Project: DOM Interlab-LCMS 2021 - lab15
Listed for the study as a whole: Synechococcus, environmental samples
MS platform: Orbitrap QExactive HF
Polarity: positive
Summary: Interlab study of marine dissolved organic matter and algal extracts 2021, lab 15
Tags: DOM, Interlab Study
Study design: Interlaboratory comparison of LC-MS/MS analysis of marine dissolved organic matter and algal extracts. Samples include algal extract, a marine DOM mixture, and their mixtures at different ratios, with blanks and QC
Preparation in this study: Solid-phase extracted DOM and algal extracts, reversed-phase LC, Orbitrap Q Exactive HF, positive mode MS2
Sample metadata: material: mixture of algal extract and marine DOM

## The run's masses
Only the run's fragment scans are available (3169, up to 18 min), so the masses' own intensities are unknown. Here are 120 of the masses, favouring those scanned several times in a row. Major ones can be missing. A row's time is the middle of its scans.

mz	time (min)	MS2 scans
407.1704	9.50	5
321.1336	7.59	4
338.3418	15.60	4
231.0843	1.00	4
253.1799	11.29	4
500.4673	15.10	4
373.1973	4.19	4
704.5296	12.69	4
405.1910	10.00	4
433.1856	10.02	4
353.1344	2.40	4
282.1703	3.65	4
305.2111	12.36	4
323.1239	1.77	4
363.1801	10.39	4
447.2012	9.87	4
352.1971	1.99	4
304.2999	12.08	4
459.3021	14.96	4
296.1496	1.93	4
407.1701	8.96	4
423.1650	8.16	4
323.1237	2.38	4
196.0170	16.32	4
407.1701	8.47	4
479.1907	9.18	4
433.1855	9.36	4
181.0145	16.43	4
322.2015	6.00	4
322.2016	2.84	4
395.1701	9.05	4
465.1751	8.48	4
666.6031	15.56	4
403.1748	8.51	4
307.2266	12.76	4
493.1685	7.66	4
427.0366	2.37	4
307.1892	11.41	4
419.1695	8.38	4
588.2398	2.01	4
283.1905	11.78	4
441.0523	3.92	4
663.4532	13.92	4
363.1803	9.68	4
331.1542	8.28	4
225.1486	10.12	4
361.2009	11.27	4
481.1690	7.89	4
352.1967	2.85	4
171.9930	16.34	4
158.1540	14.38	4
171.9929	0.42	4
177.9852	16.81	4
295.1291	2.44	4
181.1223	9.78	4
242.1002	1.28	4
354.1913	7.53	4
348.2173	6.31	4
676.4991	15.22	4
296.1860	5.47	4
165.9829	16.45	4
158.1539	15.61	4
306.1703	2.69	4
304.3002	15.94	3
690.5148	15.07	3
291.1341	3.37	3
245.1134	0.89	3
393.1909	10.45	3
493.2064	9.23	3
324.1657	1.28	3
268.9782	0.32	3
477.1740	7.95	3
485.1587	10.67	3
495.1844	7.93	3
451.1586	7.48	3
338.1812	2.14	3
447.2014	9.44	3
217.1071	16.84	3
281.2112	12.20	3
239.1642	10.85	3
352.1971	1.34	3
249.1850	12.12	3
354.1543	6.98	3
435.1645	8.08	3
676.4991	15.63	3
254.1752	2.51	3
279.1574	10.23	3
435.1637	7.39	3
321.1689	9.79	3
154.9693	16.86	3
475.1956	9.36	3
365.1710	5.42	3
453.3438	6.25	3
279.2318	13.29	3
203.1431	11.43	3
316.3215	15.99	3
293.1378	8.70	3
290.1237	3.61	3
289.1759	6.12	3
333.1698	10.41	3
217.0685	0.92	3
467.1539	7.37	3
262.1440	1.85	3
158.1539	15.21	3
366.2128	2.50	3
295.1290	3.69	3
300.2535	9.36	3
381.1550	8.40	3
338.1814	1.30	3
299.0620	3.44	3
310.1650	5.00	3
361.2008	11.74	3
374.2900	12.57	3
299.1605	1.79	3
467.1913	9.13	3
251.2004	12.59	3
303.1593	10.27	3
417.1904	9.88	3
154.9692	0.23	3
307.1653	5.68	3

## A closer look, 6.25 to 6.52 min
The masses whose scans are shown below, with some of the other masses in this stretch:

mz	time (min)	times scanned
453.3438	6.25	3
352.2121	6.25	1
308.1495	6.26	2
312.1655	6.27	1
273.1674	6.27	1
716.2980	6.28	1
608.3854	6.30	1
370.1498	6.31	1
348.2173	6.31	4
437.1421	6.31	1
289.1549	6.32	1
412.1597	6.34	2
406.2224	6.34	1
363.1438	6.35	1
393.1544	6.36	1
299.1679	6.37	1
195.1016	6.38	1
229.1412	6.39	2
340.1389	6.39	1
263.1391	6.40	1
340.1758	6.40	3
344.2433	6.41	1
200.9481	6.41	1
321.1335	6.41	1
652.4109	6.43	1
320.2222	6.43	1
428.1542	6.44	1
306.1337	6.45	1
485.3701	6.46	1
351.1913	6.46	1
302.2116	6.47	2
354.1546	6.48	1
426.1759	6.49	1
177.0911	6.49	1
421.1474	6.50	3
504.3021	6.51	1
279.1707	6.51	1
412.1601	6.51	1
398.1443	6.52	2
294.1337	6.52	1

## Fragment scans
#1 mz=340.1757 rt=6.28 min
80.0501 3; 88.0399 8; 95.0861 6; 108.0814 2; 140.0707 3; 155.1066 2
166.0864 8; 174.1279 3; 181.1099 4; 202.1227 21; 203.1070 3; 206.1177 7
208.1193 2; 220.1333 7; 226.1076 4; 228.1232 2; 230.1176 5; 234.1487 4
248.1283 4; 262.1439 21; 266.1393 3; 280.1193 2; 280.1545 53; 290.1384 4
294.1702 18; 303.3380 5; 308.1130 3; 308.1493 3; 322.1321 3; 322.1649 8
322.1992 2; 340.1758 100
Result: Assigned ions: 322.1649 C17H24NO5+, 294.1702 C16H24NO4+, 280.1545 C15H22NO4+, 262.1439 C15H20NO3+, 202.1227 C13H16NO+, 88.0399 C3H6NO2+. Likely formula C17H25NO6 ([M+H]+, ion C17H26NO6+). Class: Carboxylic acids and derivatives.

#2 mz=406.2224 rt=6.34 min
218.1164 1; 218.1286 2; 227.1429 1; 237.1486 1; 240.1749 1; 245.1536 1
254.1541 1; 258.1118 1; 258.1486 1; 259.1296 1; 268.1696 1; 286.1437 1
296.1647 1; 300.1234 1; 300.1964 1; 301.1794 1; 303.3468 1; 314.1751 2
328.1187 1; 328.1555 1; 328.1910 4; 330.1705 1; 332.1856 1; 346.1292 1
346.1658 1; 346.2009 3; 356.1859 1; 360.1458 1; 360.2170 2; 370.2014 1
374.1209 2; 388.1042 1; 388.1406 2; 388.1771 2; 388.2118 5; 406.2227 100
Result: Fragments: 388.2118 C22H30NO5+, 360.2170 C21H30NO4+, 328.1910 C20H26NO3+, 314.1751 C19H24NO3+. Likely formula C22H31NO6 ([M+H]+, ion C22H32NO6+).

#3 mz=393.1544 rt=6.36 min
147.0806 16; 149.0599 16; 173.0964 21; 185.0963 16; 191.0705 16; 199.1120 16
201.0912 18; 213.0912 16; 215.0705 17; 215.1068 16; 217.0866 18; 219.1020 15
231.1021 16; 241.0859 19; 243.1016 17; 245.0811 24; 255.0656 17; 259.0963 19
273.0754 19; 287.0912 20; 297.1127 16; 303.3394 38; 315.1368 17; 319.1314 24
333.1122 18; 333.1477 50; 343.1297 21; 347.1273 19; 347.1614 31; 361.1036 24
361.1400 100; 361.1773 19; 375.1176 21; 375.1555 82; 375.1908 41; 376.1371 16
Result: The ion is C20H25O8+. This ion alone may not settle the call.

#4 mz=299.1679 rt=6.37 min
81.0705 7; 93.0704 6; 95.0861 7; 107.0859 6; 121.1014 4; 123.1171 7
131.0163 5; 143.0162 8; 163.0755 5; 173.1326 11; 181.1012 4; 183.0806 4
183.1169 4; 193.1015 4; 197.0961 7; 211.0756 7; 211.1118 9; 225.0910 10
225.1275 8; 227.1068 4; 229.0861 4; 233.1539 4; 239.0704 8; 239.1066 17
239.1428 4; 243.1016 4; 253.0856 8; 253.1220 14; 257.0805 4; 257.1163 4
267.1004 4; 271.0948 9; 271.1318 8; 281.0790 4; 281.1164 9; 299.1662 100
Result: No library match. No confident formula. By mass alone: 123.1171 C9H15+, 107.0859 C8H11+, 95.0861 C7H11+, 93.0704 C7H9+, 81.0705 C6H9+.

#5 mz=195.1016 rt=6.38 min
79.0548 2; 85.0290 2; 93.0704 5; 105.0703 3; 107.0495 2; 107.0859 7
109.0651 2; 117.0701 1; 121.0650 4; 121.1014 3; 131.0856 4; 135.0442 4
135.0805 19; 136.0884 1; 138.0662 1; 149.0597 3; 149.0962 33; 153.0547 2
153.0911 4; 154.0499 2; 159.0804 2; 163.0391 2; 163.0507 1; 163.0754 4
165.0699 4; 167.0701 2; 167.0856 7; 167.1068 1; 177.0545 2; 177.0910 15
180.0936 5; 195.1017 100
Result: Assigned ions: 177.0910 C11H13O2+, 153.0911 C9H13O2+, 149.0962 C10H13O+, 135.0805 C9H11O+, 107.0859 C8H11+, 93.0704 C7H9+. The ion is C11H15O3+.

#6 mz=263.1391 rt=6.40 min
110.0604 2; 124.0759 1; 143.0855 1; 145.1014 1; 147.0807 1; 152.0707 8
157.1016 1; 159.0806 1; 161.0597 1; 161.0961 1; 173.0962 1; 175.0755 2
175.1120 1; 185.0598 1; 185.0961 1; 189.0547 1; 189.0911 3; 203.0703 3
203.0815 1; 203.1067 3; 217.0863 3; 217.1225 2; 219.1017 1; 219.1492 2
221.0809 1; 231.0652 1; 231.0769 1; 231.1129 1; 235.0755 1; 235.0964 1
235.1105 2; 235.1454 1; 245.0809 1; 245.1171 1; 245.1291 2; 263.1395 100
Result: Ion formula probably C14H19N2O3+. The call may need more than this one scan.

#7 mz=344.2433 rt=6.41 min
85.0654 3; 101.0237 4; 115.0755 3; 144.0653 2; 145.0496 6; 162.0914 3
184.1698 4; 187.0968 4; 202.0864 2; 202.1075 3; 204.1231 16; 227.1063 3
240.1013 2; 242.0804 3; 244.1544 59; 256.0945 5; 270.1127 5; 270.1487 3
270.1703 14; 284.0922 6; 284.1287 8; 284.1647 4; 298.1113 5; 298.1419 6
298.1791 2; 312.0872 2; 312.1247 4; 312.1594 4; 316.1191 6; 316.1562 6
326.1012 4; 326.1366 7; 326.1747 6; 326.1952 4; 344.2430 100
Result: Likely formula C18H33NO5 ([M+H]+, ion C18H34NO5+).

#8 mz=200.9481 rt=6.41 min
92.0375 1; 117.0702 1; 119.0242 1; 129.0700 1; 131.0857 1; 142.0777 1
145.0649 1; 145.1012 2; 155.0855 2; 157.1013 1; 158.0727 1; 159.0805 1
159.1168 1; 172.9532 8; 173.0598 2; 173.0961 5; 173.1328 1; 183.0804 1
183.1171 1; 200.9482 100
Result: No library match. No confident formula. Neutral losses: CO to 172.9532.

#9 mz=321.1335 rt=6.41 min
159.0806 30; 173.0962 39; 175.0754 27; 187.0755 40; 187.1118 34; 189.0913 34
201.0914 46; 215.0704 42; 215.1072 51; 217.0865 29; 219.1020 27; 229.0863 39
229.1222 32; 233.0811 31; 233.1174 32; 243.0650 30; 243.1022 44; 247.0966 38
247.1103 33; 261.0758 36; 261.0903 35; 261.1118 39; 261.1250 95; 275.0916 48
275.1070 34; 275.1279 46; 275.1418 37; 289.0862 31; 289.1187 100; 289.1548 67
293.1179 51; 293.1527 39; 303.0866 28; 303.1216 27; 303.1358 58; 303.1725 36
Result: Fragment formulas: 275.1279 C16H19O4+, 275.0916 C15H15O5+, 243.1022 C15H15O3+, 215.1072 C14H15O2+, 215.0704 C13H11O3+, 201.0914 C13H13O2+. Ion formula probably C17H21O6+.

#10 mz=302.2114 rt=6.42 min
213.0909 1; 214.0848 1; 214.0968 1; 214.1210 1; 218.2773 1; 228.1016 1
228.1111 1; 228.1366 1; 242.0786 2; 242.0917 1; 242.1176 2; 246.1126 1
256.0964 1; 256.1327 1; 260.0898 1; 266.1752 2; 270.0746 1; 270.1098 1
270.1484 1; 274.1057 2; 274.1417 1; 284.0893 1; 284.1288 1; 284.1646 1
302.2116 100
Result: Ion formula probably C19H28NO2+. This ion alone may not settle the call.

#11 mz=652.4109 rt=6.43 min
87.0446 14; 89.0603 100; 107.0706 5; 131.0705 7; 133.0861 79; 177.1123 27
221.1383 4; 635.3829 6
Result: Assigned product ions: 177.1123 C8H17O4+, 133.0861 C6H13O3+, 89.0603 C4H9O2+, 87.0446 C4H7O2+. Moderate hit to HO-PEG14-OH, OCCOCCOCCOCCOCCOCCOCCOCCOCCOCCOCCOCCOCCOCCO; C28H58O15 as [M+NH4]+. The formula is firmer than the structure.

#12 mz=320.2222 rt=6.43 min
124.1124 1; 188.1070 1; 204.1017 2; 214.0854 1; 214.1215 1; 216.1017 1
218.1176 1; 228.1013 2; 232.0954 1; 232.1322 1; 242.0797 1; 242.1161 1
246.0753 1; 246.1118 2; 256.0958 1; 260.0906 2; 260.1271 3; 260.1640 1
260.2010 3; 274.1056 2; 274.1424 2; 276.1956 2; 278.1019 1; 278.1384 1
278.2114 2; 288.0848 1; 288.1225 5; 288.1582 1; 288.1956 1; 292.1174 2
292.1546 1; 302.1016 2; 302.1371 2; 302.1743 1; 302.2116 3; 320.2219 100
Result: Fragment formulas: 302.2116 C19H28NO2+, 278.2114 C17H28NO2+, 276.1956 C17H26NO2+, 260.2010 C17H26NO+, 218.1176 C13H16NO2+, 204.1017 C12H14NO2+. Ion formula probably C19H30NO3+.

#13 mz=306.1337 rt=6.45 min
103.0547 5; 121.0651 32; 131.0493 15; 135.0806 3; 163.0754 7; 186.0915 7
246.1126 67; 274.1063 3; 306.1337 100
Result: Fragment formulas: 246.1126 C14H16NO3+, 121.0651 C8H9O+. The ion is C16H20NO5+. Class: Carboxylic acids and derivatives.

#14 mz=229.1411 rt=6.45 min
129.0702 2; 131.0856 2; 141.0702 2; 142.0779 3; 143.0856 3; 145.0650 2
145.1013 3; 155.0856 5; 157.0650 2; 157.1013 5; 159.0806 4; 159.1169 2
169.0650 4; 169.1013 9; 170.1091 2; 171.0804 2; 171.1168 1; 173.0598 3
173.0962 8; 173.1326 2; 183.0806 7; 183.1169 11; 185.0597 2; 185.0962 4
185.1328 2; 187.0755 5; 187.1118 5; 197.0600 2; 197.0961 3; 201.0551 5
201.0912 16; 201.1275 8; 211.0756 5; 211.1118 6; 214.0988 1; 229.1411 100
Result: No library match. No confident formula.

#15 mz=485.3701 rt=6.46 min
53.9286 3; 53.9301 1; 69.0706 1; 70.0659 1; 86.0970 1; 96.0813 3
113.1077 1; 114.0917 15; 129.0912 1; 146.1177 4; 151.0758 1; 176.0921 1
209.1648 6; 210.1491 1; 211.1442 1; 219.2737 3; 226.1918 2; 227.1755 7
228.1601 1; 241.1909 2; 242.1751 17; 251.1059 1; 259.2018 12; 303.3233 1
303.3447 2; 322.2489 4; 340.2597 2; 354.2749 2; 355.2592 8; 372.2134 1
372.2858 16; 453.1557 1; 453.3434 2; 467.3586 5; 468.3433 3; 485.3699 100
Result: Assigned product ions: 372.2858 C19H38N3O4+, 259.2018 C13H27N2O3+, 242.1751 C13H24NO3+, 114.0917 C6H12NO+. Likely formula C25H48N4O5 ([M+H]+, ion C25H49N4O5+). Class: Carboxylic acids and derivatives.
Structure candidates for C25H48N4O5 [M+H]+, most likely first: COC(=O)CCCCCNC(=O)CCCCCNC(=O)CCCCCNC(=O)CCCCCN (in silico) (0.21); not listed (0.79)

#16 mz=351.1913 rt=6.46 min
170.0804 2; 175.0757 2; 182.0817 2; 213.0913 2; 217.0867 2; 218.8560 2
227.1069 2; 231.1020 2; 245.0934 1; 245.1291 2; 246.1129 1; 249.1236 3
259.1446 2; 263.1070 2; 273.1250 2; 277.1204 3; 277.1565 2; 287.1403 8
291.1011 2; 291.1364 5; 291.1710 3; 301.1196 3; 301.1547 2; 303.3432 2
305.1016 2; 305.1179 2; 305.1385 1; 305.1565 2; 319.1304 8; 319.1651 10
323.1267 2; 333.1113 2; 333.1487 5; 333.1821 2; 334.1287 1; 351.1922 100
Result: Assigned ions: 319.1651 C17H23N2O4+, 291.1710 C16H23N2O3+, 287.1403 C16H19N2O3+, 249.1236 C13H17N2O3+. Likely formula C18H26N2O5 ([M+H]+, ion C18H27N2O5+).

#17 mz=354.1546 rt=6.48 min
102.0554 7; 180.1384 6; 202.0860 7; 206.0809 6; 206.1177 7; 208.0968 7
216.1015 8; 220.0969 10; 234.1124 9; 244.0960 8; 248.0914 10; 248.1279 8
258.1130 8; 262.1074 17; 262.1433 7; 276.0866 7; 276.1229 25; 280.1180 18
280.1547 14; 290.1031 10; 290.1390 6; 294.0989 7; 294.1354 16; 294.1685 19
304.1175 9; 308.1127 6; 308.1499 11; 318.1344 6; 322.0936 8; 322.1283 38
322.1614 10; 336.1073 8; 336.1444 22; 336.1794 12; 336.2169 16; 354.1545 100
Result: Fragment formulas: 336.1444 C17H22NO6+, 280.1180 C14H18NO5+, 276.1229 C15H18NO4+. The ion is C17H24NO7+.

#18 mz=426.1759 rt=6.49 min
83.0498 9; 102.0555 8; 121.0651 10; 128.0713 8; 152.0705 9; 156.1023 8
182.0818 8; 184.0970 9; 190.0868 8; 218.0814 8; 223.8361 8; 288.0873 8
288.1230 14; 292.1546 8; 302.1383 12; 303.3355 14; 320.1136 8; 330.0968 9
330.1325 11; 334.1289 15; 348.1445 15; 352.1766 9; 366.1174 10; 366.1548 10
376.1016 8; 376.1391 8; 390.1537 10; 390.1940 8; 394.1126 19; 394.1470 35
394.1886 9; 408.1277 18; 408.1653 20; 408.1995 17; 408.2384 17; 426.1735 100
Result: Assigned product ions: 408.1653 C20H26NO8+, 348.1445 C18H22NO6+, 334.1289 C17H20NO6+, 288.1230 C16H18NO4+. Ion formula probably C20H28NO9+.

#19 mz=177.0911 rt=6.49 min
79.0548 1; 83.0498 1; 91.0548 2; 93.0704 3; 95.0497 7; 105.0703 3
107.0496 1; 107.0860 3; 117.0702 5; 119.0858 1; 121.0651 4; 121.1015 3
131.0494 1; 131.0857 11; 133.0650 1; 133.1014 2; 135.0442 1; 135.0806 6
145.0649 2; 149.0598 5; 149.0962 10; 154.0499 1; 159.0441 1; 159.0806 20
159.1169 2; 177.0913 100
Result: Assigned product ions: 159.0806 C11H11O+, 149.0962 C10H13O+, 131.0857 C10H11+. The ion is C11H13O2+.

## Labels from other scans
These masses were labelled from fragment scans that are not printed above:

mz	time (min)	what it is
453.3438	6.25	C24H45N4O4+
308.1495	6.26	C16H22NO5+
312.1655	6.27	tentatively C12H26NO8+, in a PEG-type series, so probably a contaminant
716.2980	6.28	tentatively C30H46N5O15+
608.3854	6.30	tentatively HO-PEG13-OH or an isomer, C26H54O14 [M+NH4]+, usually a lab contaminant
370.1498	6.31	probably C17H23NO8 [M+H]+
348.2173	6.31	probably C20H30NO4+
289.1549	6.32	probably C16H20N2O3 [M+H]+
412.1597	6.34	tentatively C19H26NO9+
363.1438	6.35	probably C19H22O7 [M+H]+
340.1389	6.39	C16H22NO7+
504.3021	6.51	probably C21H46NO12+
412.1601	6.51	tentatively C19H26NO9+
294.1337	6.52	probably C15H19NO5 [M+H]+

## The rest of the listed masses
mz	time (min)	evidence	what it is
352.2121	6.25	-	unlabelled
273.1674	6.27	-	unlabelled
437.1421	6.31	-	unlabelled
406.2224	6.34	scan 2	probably C22H31NO6 [M+H]+
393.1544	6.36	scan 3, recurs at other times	probably C20H25O8+ (perhaps background, or a peak's tail)
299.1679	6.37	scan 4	unlabelled
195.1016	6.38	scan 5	C11H15O3+
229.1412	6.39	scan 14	unlabelled
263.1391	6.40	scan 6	tentatively C14H19N2O3+
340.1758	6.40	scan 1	probably C17H25NO6 [M+H]+
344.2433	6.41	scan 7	probably C18H33NO5 [M+H]+
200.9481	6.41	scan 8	unlabelled
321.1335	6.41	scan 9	tentatively C17H21O6+
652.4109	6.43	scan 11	tentatively HO-PEG14-OH or an isomer, C28H58O15 [M+NH4]+, usually a lab contaminant
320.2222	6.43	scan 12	tentatively C19H30NO3+
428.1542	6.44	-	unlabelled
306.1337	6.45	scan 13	C16H20NO5+
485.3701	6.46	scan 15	probably C25H48N4O5 [M+H]+
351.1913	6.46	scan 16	probably C18H26N2O5 [M+H]+
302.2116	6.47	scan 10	tentatively C19H28NO2+
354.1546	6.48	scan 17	C17H24NO7+
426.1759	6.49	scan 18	tentatively C20H28NO9+
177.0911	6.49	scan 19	C11H13O2+
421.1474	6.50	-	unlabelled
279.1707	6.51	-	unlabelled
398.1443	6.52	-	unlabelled